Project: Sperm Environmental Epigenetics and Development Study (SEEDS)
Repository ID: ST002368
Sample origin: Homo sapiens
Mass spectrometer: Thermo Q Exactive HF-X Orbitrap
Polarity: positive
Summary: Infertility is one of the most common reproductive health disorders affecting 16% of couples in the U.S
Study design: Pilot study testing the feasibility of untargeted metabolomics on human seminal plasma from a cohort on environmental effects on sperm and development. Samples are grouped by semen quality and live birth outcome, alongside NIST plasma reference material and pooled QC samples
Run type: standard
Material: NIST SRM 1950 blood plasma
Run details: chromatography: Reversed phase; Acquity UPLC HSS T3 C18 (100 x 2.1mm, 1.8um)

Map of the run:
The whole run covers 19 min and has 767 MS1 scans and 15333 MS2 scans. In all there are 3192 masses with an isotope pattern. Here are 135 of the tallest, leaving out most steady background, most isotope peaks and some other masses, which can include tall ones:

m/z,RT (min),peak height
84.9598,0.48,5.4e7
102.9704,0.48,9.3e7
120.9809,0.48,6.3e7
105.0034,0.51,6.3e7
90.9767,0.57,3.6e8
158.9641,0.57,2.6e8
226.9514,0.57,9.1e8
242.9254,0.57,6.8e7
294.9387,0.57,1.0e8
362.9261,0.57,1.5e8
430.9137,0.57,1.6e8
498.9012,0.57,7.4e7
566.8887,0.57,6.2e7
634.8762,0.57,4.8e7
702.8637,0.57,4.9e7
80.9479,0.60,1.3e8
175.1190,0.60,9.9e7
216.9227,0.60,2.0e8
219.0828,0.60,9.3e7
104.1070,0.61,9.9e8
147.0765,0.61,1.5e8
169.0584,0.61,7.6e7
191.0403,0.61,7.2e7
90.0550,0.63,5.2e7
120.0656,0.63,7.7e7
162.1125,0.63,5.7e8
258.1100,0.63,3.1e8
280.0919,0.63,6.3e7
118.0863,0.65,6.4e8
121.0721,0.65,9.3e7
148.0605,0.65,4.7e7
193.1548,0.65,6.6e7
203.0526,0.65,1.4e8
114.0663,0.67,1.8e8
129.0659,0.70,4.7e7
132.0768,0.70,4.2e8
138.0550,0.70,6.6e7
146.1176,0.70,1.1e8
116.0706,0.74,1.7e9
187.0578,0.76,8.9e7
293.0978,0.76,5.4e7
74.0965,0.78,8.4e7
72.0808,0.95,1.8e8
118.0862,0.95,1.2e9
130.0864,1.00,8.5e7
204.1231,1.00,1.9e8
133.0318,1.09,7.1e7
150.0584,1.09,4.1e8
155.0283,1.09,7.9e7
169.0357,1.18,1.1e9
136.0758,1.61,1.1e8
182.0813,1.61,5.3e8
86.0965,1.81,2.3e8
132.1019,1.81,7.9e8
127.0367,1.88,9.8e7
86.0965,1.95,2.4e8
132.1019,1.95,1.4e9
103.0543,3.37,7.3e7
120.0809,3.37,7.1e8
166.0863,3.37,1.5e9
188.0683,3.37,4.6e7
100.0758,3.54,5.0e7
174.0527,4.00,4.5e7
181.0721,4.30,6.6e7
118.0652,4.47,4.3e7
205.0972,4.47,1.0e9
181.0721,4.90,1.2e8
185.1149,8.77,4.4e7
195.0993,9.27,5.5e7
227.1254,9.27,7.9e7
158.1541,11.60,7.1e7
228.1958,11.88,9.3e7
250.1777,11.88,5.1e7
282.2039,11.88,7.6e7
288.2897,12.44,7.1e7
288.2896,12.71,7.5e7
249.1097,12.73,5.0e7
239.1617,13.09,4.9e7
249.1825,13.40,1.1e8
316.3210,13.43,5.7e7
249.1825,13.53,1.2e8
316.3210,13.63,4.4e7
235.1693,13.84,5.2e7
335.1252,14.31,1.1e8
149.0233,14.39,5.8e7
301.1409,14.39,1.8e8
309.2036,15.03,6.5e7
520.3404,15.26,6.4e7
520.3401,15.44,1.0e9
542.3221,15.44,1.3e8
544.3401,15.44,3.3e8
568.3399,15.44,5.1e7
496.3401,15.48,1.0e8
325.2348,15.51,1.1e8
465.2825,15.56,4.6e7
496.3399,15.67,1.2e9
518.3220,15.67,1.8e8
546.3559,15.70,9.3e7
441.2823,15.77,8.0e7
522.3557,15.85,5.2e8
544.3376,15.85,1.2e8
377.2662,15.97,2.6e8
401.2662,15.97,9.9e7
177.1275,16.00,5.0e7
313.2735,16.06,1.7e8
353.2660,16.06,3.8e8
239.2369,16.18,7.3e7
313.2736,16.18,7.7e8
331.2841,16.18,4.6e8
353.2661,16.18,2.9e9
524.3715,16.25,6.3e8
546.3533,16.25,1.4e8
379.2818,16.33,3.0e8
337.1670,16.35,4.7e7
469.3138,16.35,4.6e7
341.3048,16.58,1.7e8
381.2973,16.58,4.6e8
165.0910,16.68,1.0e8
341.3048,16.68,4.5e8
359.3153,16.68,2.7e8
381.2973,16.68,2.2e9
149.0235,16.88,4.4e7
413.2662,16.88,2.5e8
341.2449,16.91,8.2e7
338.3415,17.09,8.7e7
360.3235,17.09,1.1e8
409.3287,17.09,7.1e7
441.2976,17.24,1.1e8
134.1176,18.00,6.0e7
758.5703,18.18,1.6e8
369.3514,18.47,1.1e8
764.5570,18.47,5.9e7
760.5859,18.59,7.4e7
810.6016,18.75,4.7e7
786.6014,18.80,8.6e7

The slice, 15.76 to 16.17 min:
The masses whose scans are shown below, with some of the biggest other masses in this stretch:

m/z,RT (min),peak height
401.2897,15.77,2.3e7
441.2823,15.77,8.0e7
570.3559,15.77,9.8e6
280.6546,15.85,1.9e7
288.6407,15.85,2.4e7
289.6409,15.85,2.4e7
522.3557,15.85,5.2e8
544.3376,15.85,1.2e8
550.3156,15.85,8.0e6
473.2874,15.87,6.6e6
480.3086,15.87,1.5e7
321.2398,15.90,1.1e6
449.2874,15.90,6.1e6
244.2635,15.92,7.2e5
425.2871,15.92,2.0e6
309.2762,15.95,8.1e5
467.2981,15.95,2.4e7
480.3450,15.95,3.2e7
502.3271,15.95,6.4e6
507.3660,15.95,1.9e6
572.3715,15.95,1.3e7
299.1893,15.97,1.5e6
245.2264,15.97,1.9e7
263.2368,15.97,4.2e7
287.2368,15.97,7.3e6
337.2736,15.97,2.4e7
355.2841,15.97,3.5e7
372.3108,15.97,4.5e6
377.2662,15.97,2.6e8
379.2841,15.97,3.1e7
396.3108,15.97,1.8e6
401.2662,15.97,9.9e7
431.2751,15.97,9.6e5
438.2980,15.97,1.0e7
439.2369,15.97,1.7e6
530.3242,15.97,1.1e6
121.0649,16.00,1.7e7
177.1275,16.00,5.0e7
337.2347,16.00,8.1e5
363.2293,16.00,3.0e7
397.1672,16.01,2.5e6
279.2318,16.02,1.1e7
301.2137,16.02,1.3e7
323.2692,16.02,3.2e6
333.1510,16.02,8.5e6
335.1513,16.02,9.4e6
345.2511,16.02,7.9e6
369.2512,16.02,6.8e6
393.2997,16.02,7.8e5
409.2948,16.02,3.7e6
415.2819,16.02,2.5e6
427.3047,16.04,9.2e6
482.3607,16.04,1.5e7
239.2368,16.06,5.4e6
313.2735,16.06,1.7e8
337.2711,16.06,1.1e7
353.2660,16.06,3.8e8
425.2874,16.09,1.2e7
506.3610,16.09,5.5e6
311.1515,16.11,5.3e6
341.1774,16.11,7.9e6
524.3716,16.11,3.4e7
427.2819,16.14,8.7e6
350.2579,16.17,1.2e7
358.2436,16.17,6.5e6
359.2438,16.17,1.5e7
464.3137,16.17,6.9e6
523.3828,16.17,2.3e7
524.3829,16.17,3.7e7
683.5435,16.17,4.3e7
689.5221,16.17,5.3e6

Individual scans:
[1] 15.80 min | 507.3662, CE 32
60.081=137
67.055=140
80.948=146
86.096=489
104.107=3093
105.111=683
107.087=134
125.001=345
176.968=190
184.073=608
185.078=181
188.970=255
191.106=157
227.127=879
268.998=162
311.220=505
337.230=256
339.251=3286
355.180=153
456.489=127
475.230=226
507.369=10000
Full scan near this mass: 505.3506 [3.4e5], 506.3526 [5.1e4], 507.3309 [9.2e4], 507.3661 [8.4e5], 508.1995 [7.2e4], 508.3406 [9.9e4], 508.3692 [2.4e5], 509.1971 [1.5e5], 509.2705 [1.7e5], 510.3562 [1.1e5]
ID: Small ions: 104.107 C5H14NO+, 86.096 C5H12N+. Possible markers: 104.107 (choline).

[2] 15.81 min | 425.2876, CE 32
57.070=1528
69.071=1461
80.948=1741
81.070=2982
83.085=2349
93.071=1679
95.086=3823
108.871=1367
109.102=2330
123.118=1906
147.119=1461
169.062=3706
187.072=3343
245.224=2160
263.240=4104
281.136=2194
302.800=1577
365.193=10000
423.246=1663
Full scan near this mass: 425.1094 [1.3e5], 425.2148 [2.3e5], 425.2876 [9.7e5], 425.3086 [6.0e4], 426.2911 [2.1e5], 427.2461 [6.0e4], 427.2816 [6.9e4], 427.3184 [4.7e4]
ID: Neutral losses: C6H12O6 to 245.224. Small ions: 95.086 C7H11+, 83.085 C6H11+, 81.070 C6H9+, 57.070 C4H9+.

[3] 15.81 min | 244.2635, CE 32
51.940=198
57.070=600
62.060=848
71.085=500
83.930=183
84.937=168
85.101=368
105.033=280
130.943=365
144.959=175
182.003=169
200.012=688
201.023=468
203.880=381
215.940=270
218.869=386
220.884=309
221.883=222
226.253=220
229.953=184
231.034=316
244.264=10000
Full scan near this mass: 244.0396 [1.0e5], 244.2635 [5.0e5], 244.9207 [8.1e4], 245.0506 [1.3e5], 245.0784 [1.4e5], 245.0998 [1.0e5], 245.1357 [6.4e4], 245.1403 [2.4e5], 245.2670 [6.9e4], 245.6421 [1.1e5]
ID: Ion formula C15H34NO+; adduct and structure open. May be an in-source fragment.

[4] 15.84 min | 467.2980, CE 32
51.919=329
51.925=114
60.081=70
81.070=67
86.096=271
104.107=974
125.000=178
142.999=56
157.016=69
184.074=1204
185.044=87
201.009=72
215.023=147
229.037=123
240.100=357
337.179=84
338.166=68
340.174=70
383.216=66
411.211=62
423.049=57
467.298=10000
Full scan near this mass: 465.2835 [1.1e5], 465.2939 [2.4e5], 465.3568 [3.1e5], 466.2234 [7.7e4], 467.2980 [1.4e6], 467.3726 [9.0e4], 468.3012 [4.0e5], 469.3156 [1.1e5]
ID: Small ions: 104.107 C5H14NO+, 86.096 C5H12N+, 81.070 C6H9+, 60.081 C3H10N+. Possible markers: 104.107 (choline).

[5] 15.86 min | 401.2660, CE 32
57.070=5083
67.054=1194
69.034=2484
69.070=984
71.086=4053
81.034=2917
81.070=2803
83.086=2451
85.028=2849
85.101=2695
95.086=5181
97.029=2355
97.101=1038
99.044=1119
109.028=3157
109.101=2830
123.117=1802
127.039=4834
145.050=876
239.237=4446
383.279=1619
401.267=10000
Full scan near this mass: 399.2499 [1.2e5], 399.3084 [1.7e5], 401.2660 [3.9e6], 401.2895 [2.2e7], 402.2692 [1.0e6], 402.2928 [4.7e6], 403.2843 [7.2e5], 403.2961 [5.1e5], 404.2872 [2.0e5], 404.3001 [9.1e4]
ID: Candidate ion formulas, none certain: C23H38NaO4+, score 0.76. The first would be C23H38O4 as [M+Na]+. If C23H38NaO4+: peaks explained: 239.237 C16H31O+, 145.050 C6H9O4+, 127.039 C6H7O3+, 123.117 C9H15+, 109.101 C8H13+, 109.028 C6H5O2+, 99.044 C5H7O2+, 97.101 C7H13+, 97.029 C5H5O2+, 95.086 C7H11+, 85.101 C6H13+, 85.028 C4H5O2+, 83.086 C6H11+, 81.070 C6H9+, 81.034 C5H5O+, 71.086 C5H11+, 69.070 C5H9+, 69.034 C4H5O+, 67.054 C5H7+, 57.070 C4H9+. The spectrum may be mixed.

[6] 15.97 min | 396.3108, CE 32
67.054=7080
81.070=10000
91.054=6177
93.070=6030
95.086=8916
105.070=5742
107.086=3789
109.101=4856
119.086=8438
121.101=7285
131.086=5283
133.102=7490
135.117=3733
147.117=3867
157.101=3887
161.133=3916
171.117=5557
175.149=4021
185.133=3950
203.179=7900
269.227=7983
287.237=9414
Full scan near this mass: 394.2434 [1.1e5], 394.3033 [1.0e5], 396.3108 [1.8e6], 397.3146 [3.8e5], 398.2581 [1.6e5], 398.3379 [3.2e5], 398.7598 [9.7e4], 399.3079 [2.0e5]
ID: Probably MG 20:4, C23H38O4, as [M+NH4]+. Confidence 0.81.
Annotated peaks: 67.054: C5H7+; 81.070: C6H9+; 91.054: C7H7+; 93.070: C7H9+; 95.086: C7H11+; 105.070: C8H9+; 107.086: C8H11+; 109.101: C8H13+; 119.086: C9H11+; 121.101: C9H13+; 131.086: C10H11+; 133.102: C10H13+; 135.117: C10H15+; 147.117: C11H15+; 157.101: C12H13+; 161.133: C12H17+; 171.117: C13H15+; 175.149: C13H19+; 185.133: C14H17+; 203.179: C15H23+; 269.227: C20H29+; 287.237: C20H31O+

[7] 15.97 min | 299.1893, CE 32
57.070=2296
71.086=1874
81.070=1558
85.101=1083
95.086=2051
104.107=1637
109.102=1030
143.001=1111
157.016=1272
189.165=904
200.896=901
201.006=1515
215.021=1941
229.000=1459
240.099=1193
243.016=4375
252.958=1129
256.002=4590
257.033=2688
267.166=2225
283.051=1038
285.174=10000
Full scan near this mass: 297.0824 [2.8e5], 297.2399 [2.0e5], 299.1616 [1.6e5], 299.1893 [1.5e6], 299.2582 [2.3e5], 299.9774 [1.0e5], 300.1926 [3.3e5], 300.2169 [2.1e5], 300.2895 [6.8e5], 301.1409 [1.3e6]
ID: Small ions: 109.102 C8H13+, 104.107 C5H14NO+, 95.086 C7H11+, 85.101 C6H13+, 81.070 C6H9+, 71.086 C5H11+, 57.070 C4H9+. Possible markers: 104.107 (choline).

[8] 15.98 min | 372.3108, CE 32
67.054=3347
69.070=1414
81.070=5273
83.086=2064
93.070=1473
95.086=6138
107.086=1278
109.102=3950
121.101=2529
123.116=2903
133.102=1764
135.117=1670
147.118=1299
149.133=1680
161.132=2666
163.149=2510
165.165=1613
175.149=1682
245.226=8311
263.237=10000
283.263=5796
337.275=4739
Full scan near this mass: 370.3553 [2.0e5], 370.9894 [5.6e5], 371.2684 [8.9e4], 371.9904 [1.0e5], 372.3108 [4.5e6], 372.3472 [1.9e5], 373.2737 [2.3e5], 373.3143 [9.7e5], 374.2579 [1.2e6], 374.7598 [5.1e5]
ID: Tentative: MG 18:2 (C21H38O4, [M+NH4]+). Class: monoacylglycerol.
Annotated peaks: 81.070: C6H9+; 83.086: C6H11+; 93.070: C7H9+; 95.086: C7H11+; 107.086: C8H11+; 109.102: C8H13+; 121.101: C9H13+; 123.116: C9H15+; 133.102: C10H13+; 135.117: C10H15+; 147.118: C11H15+; 149.133: C11H17+; 161.132: C12H17+; 163.149: C12H19+; 165.165: C12H21+; 175.149: C13H19+; 245.226: C18H29+; 263.237: C18H31O+; 337.275: C21H37O3+ loss of H2O + NH3

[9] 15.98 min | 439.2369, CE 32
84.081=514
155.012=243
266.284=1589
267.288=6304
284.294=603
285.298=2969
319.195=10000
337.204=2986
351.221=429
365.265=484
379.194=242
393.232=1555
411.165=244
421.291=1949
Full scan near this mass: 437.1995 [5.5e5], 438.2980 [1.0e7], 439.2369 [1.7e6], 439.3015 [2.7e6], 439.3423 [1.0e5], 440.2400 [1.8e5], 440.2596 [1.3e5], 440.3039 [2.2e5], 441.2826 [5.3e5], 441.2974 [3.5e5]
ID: Small ions: 84.081 C5H10N+. The spectrum may be mixed.

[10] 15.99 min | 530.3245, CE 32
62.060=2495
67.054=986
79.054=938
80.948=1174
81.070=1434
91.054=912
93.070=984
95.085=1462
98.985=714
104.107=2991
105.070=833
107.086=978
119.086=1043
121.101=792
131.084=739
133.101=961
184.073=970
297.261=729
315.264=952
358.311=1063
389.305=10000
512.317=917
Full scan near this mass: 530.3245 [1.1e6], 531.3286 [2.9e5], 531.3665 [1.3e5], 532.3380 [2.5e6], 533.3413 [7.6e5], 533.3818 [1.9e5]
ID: Ion formula C27H49NO7P+; adduct and structure open. Confidence 0.97.
Annotated peaks: 62.060: C2H8NO+; 67.054: C5H7+; 79.054: C6H7+; 81.070: C6H9+; 91.054: C7H7+; 93.070: C7H9+; 95.085: C7H11+; 98.985: H4O4P+; 104.107: C5H14NO+; 105.070: C8H9+; 107.086: C8H11+; 119.086: C9H11+; 121.101: C9H13+; 133.101: C10H13+; 184.073: C5H15NO4P+; 358.311: C24H40NO+; 389.305: C25H41O3+

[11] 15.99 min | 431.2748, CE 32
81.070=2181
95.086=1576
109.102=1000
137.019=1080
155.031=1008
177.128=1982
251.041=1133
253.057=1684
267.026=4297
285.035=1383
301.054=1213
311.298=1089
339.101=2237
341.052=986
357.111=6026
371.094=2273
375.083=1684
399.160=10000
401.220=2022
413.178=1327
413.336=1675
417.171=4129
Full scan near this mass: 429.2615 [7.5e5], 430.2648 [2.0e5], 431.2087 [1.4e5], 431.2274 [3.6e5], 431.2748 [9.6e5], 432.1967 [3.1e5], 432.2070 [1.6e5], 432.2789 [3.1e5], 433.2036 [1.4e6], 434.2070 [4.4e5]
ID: Small ions: 95.086 C7H11+, 81.070 C6H9+.

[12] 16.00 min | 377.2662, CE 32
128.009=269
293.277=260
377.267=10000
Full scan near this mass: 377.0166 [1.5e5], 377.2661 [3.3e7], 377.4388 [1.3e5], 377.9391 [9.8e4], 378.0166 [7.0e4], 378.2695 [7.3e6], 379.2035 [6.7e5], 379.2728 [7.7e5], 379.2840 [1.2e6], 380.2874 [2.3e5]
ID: Appears at about the same time as scan 8, and together they fit one molecule, C21H38O4, as [M+NH4]+ there and [M+Na]+ here. That would make the ion C21H38NaO4+.

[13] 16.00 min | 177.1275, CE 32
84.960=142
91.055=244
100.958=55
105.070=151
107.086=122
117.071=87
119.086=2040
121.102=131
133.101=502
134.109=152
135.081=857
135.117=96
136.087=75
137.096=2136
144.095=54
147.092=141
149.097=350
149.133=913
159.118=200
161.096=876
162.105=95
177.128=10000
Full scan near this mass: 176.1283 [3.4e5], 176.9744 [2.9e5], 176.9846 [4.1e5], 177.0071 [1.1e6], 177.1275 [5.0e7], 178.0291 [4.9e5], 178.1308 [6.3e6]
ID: Ion formula C12H17O+; adduct and structure open. Confidence 0.98.
Annotated peaks: 91.055: C7H7+ loss of C5H10O; 105.070: C8H9+ loss of C4H8O; 107.086: C8H11+ loss of C4H6O; 119.086: C9H11+ loss of C3H6O; 121.102: C9H13+ loss of C3H4O; 133.101: C10H13+ loss of C2H4O; 135.081: C9H11O+ loss of C3H6; 135.117: C10H15+ loss of C2H2O; 137.096: C9H13O+ loss of C3H4; 149.097: C10H13O+ loss of C2H4; 149.133: C11H17+ loss of CO; 161.096: C11H13O+ loss of CH4; 177.128: C12H17O+ (precursor)

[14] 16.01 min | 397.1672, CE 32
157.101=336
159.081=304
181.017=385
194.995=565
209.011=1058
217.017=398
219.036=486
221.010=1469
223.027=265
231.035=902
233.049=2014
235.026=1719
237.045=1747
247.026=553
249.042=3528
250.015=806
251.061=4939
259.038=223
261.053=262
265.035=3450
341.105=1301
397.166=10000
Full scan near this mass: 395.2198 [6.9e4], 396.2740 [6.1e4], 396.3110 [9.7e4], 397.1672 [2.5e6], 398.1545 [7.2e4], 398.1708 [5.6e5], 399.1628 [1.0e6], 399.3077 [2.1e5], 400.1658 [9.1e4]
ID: Neutral losses: C4H8 to 341.105. Small ions: 157.101 C12H13+.

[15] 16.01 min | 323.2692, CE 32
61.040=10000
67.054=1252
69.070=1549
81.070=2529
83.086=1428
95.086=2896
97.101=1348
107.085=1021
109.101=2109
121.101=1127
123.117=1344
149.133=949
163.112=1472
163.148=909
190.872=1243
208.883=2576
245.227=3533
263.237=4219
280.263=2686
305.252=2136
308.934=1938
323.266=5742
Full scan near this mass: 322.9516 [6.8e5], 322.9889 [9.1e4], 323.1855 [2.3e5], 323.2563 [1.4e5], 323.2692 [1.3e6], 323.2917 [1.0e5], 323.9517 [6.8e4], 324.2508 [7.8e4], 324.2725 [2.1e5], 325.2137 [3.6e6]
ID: Candidate ion formulas, none certain: C19H35N2O2+, score 0.61. The first would be C19H34N2O2 as [M+H]+. If C19H35N2O2+: assigned product ions: 280.263 C18H34NO+, 263.237 C18H31O+, 245.227 C18H29+, 163.148 C12H19+, 163.112 C11H15O+, 149.133 C11H17+, 123.117 C9H15+, 121.101 C9H13+, 109.101 C8H13+, 107.085 C8H11+, 97.101 C7H13+, 95.086 C7H11+, 83.086 C6H11+, 81.070 C6H9+, 69.070 C5H9+, 67.054 C5H7+. The spectrum may be mixed.

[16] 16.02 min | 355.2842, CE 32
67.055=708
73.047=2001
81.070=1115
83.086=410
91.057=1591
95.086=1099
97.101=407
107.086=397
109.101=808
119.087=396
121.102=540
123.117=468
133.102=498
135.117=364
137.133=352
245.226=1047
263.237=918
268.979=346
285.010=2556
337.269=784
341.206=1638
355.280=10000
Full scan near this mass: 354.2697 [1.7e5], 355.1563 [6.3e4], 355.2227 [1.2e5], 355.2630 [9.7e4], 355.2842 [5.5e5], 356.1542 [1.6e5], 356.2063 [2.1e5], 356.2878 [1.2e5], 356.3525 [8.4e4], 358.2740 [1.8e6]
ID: Appears at about the same time as scan 8, and together they fit one molecule, C21H38O4, as [M+NH4]+ there and [M+H]+ here. From this scan alone: Small ions: 137.133 C10H17+, 135.117 C10H15+, 133.102 C10H13+, 123.117 C9H15+, 109.101 C8H13+, 107.086 C8H11+, 97.101 C7H13+, 95.086 C7H11+, 83.086 C6H11+, 81.070 C6H9+, 67.055 C5H7+.

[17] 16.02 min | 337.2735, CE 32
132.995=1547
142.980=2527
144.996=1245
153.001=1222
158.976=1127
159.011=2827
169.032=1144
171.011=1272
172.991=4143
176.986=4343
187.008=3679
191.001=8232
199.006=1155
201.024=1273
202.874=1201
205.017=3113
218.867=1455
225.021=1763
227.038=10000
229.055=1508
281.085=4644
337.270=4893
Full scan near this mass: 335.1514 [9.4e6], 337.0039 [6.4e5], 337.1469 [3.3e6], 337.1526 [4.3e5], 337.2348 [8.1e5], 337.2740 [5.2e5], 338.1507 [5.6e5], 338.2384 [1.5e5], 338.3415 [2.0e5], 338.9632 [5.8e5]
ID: Elutes with scan 8, and the two masses fit one molecule, C21H38O4, as [M+NH4]+ there and [M+H-H2O]+ here. That would make the ion C21H37O3+.

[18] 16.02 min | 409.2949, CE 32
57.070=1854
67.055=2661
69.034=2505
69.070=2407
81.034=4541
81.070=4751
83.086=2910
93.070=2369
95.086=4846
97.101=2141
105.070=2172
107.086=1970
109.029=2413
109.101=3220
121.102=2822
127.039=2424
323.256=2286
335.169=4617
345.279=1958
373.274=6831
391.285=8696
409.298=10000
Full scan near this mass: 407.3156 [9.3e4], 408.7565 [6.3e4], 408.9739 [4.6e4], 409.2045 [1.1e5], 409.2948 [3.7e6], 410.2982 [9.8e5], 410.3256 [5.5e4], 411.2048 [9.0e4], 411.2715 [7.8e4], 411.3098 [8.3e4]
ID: Neutral losses: H2O to 391.285, 2 H2O to 373.274, CH2O2 + H2O to 345.279. Small ions: 127.039 C6H7O3+, 121.102 C9H13+, 109.101 C8H13+, 109.029 C6H5O2+, 107.086 C8H11+, 105.070 C8H9+, 97.101 C7H13+, 95.086 C7H11+, 93.070 C7H9+, 83.086 C6H11+, 81.070 C6H9+, 81.034 C5H5O+, 69.070 C5H9+, 69.034 C4H5O+, 67.055 C5H7+, 57.070 C4H9+.

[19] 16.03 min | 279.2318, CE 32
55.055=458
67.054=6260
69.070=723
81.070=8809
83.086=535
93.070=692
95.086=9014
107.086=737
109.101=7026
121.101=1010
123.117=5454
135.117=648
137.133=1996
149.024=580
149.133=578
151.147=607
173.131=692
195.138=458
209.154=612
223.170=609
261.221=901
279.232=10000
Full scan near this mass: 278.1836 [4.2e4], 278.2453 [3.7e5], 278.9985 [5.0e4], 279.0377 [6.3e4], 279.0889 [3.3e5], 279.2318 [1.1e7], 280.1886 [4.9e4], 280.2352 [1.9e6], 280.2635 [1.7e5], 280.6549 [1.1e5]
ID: Ion formula C18H31O2+; adduct and structure open. May be an in-source fragment. Confidence 1.00.
Annotated peaks: 55.055: C4H7+; 67.054: C5H7+; 69.070: C5H9+; 81.070: C6H9+; 83.086: C6H11+; 93.070: C7H9+; 95.086: C7H11+; 107.086: C8H11+; 109.101: C8H13+; 121.101: C9H13+; 123.117: C9H15+; 135.117: C10H15+; 137.133: C10H17+; 149.133: C11H17+; 195.138: C12H19O2+ loss of C6H12; 209.154: C13H21O2+ loss of C5H10; 223.170: C14H23O2+ loss of C4H8; 261.221: C18H29O+ loss of H2O; 279.232: C18H31O2+ (precursor)

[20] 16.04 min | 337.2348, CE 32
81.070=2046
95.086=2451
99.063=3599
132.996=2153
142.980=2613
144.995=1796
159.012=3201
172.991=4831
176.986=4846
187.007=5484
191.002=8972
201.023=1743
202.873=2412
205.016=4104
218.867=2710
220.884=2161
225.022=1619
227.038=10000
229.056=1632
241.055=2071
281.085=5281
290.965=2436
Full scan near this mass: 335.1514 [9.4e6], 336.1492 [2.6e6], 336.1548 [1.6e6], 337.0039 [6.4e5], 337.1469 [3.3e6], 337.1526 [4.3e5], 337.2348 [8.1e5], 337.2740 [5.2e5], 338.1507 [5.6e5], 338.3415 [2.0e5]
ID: Best ion formula, uncertain: C18H34NaO4+. Another ion of the same compound would help confirm this. The spectrum may be mixed.

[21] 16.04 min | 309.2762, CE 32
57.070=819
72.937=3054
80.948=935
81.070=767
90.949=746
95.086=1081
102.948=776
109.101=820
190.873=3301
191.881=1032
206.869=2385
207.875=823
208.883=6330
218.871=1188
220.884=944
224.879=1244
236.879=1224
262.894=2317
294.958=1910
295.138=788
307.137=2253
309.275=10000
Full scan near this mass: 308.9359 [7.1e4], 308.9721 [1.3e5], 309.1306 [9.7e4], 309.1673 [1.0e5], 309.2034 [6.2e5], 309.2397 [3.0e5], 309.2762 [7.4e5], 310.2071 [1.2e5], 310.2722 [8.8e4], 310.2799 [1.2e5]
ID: Small ions: 109.101 C8H13+, 95.086 C7H11+, 81.070 C6H9+, 57.070 C4H9+. The spectrum may be mixed.

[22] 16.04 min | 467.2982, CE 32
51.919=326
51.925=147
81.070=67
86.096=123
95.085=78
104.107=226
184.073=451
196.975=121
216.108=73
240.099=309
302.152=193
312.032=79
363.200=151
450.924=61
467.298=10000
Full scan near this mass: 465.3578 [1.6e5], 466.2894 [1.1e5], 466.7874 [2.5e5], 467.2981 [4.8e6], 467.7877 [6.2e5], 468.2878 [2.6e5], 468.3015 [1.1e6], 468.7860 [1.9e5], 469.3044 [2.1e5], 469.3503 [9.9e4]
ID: Small ions: 104.107 C5H14NO+, 95.085 C7H11+, 86.096 C5H12N+, 81.070 C6H9+. Possible markers: 104.107 (choline).

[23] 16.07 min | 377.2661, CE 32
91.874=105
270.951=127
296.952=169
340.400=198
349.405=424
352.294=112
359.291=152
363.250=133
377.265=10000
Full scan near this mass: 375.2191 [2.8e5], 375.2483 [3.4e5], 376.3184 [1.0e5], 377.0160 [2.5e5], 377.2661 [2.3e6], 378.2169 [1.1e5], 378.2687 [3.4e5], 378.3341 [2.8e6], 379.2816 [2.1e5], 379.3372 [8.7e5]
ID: Appears at about the same time as scan 8, and together they fit one molecule, C21H38O4, as [M+NH4]+ there and [M+Na]+ here. The ion is then C21H38NaO4+.

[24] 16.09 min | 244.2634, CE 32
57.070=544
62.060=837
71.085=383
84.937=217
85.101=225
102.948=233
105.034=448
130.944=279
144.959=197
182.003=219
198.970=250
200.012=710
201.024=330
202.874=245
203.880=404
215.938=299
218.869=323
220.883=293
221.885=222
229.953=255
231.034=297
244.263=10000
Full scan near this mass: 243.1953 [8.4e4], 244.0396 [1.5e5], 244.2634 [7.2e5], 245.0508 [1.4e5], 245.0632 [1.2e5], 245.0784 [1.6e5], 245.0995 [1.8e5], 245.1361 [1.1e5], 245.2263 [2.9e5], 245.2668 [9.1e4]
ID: Ion C15H34NO+, likely [M+H]+ of C15H33NO; structure open.

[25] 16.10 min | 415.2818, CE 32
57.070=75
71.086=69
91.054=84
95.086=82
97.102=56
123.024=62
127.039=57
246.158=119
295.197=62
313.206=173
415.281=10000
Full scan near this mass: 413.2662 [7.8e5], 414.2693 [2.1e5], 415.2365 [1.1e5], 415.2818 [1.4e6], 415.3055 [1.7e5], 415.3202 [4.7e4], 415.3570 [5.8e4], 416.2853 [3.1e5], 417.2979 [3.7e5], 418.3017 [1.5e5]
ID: Best ion formula, uncertain: C24H40NaO4+. A better scan would help confirm this. Confidence 0.72.
Annotated peaks: 57.070: C4H9+; 71.086: C5H11+; 91.054: C7H7+; 95.086: C7H11+; 97.102: C7H13+; 127.039: C6H7O3+; 415.281: C24H40NaO4+ (precursor)

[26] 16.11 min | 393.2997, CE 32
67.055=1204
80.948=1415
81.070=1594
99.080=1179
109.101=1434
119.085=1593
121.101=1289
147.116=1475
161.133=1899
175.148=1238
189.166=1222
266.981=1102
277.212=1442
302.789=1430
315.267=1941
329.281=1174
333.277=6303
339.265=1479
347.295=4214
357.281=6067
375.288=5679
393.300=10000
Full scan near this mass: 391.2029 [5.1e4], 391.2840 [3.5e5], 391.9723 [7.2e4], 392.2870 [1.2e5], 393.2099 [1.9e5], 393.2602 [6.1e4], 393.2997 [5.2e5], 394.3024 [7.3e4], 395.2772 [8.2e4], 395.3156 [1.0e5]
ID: Ion formula C24H41O4+; adduct and structure open.

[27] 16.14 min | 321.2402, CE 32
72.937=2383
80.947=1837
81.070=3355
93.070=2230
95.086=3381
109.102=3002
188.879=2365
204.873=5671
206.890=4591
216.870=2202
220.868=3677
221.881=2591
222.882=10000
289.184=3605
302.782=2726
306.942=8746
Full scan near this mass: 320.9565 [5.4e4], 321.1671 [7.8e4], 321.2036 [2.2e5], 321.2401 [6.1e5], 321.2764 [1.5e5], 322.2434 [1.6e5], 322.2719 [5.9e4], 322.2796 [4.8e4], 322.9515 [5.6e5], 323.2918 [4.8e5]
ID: Ion formula C18H34NaO3+; adduct and structure open. Another ion of the same compound would help confirm this.

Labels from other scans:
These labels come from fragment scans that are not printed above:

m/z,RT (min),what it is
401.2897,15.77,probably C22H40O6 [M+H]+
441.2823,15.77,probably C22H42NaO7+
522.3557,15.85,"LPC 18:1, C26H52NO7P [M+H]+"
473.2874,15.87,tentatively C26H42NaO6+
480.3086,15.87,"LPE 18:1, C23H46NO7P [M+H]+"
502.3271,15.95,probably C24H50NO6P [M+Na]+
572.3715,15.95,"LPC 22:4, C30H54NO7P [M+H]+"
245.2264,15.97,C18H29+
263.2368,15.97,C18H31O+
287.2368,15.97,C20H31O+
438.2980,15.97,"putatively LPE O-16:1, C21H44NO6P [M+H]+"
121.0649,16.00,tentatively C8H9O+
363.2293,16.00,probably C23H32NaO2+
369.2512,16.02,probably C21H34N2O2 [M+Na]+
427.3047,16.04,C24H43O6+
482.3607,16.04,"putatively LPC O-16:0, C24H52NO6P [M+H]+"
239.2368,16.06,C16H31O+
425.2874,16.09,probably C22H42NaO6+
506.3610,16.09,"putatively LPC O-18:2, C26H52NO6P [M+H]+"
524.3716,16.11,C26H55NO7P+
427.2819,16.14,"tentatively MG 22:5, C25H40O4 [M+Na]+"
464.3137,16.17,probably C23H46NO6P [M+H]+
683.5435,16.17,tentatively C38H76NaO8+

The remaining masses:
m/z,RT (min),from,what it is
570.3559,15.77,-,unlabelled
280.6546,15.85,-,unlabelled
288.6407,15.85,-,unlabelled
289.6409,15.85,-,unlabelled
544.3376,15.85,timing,probably [M+Na]+ of the molecule that gives 522.3557 (LPC 18:1)
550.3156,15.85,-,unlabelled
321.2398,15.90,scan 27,probably C18H34NaO3+
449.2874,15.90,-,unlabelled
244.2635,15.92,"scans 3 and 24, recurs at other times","probably C15H33NO [M+H]+ (perhaps background, or a peak's tail)"
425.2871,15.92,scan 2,unlabelled
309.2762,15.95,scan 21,unlabelled
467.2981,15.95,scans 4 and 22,unlabelled
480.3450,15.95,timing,probably [M+H]+ of the molecule that gives 502.3271 (C24H50NO6P)
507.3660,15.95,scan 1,unlabelled
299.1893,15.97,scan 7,unlabelled
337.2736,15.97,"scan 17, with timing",probably [M+H-H2O]+ of the molecule that gives 372.3108 (tentatively MG 18:2 or an isomer)
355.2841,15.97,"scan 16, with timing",probably [M+H]+ of the molecule that gives 372.3108 (tentatively MG 18:2 or an isomer)
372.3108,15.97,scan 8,"tentatively MG 18:2 or an isomer, C21H38O4 [M+NH4]+"
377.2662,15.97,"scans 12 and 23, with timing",probably [M+Na]+ of the molecule that gives 372.3108 (tentatively MG 18:2 or an isomer)
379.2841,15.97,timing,probably [M+H]+ of the molecule that gives 396.3108 (likely MG 20:4)
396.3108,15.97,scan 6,"likely MG 20:4, C23H38O4 [M+NH4]+"
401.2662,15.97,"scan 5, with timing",probably [M+Na]+ of the molecule that gives 396.3108 (likely MG 20:4)
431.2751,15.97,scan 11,unlabelled
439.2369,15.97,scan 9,unlabelled
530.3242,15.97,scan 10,C27H49NO7P+
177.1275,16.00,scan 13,C12H17O+
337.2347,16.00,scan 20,tentatively C18H34NaO4+ (the spectrum may be mixed)
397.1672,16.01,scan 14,unlabelled
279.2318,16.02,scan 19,C18H31O2+
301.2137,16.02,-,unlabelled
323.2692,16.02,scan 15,unlabelled
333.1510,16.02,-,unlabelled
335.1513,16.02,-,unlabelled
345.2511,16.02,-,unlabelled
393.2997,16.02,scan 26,probably C24H41O4+
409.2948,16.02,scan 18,unlabelled
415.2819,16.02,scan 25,tentatively C24H40NaO4+
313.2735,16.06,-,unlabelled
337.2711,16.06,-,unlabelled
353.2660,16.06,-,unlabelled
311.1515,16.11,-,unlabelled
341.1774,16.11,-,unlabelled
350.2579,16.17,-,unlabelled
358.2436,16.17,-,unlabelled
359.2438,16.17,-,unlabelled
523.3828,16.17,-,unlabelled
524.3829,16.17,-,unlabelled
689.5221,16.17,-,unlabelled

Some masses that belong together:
- At 15.85 min, 2 masses probably come from one molecule, LPC 18:1 (C26H52NO7P): 522.3557 [M+H]+ and 544.3376 [M+Na]+.
- At 15.95 min, 2 masses probably come from one molecule, C24H50NO6P: 502.3271 [M+Na]+ and 480.3450 [M+H]+.
- At 15.97 min, 3 masses probably come from one molecule, likely MG 20:4 (C23H38O4): 396.3108 [M+NH4]+, 379.2841 [M+H]+ and 401.2662 [M+Na]+.
- At 15.97 min, 4 masses probably come from one molecule, tentatively MG 18:2 or an isomer (C21H38O4): 372.3108 [M+NH4]+, 355.2841 [M+H]+, 377.2662 [M+Na]+ and 337.2736 [M+H-H2O]+.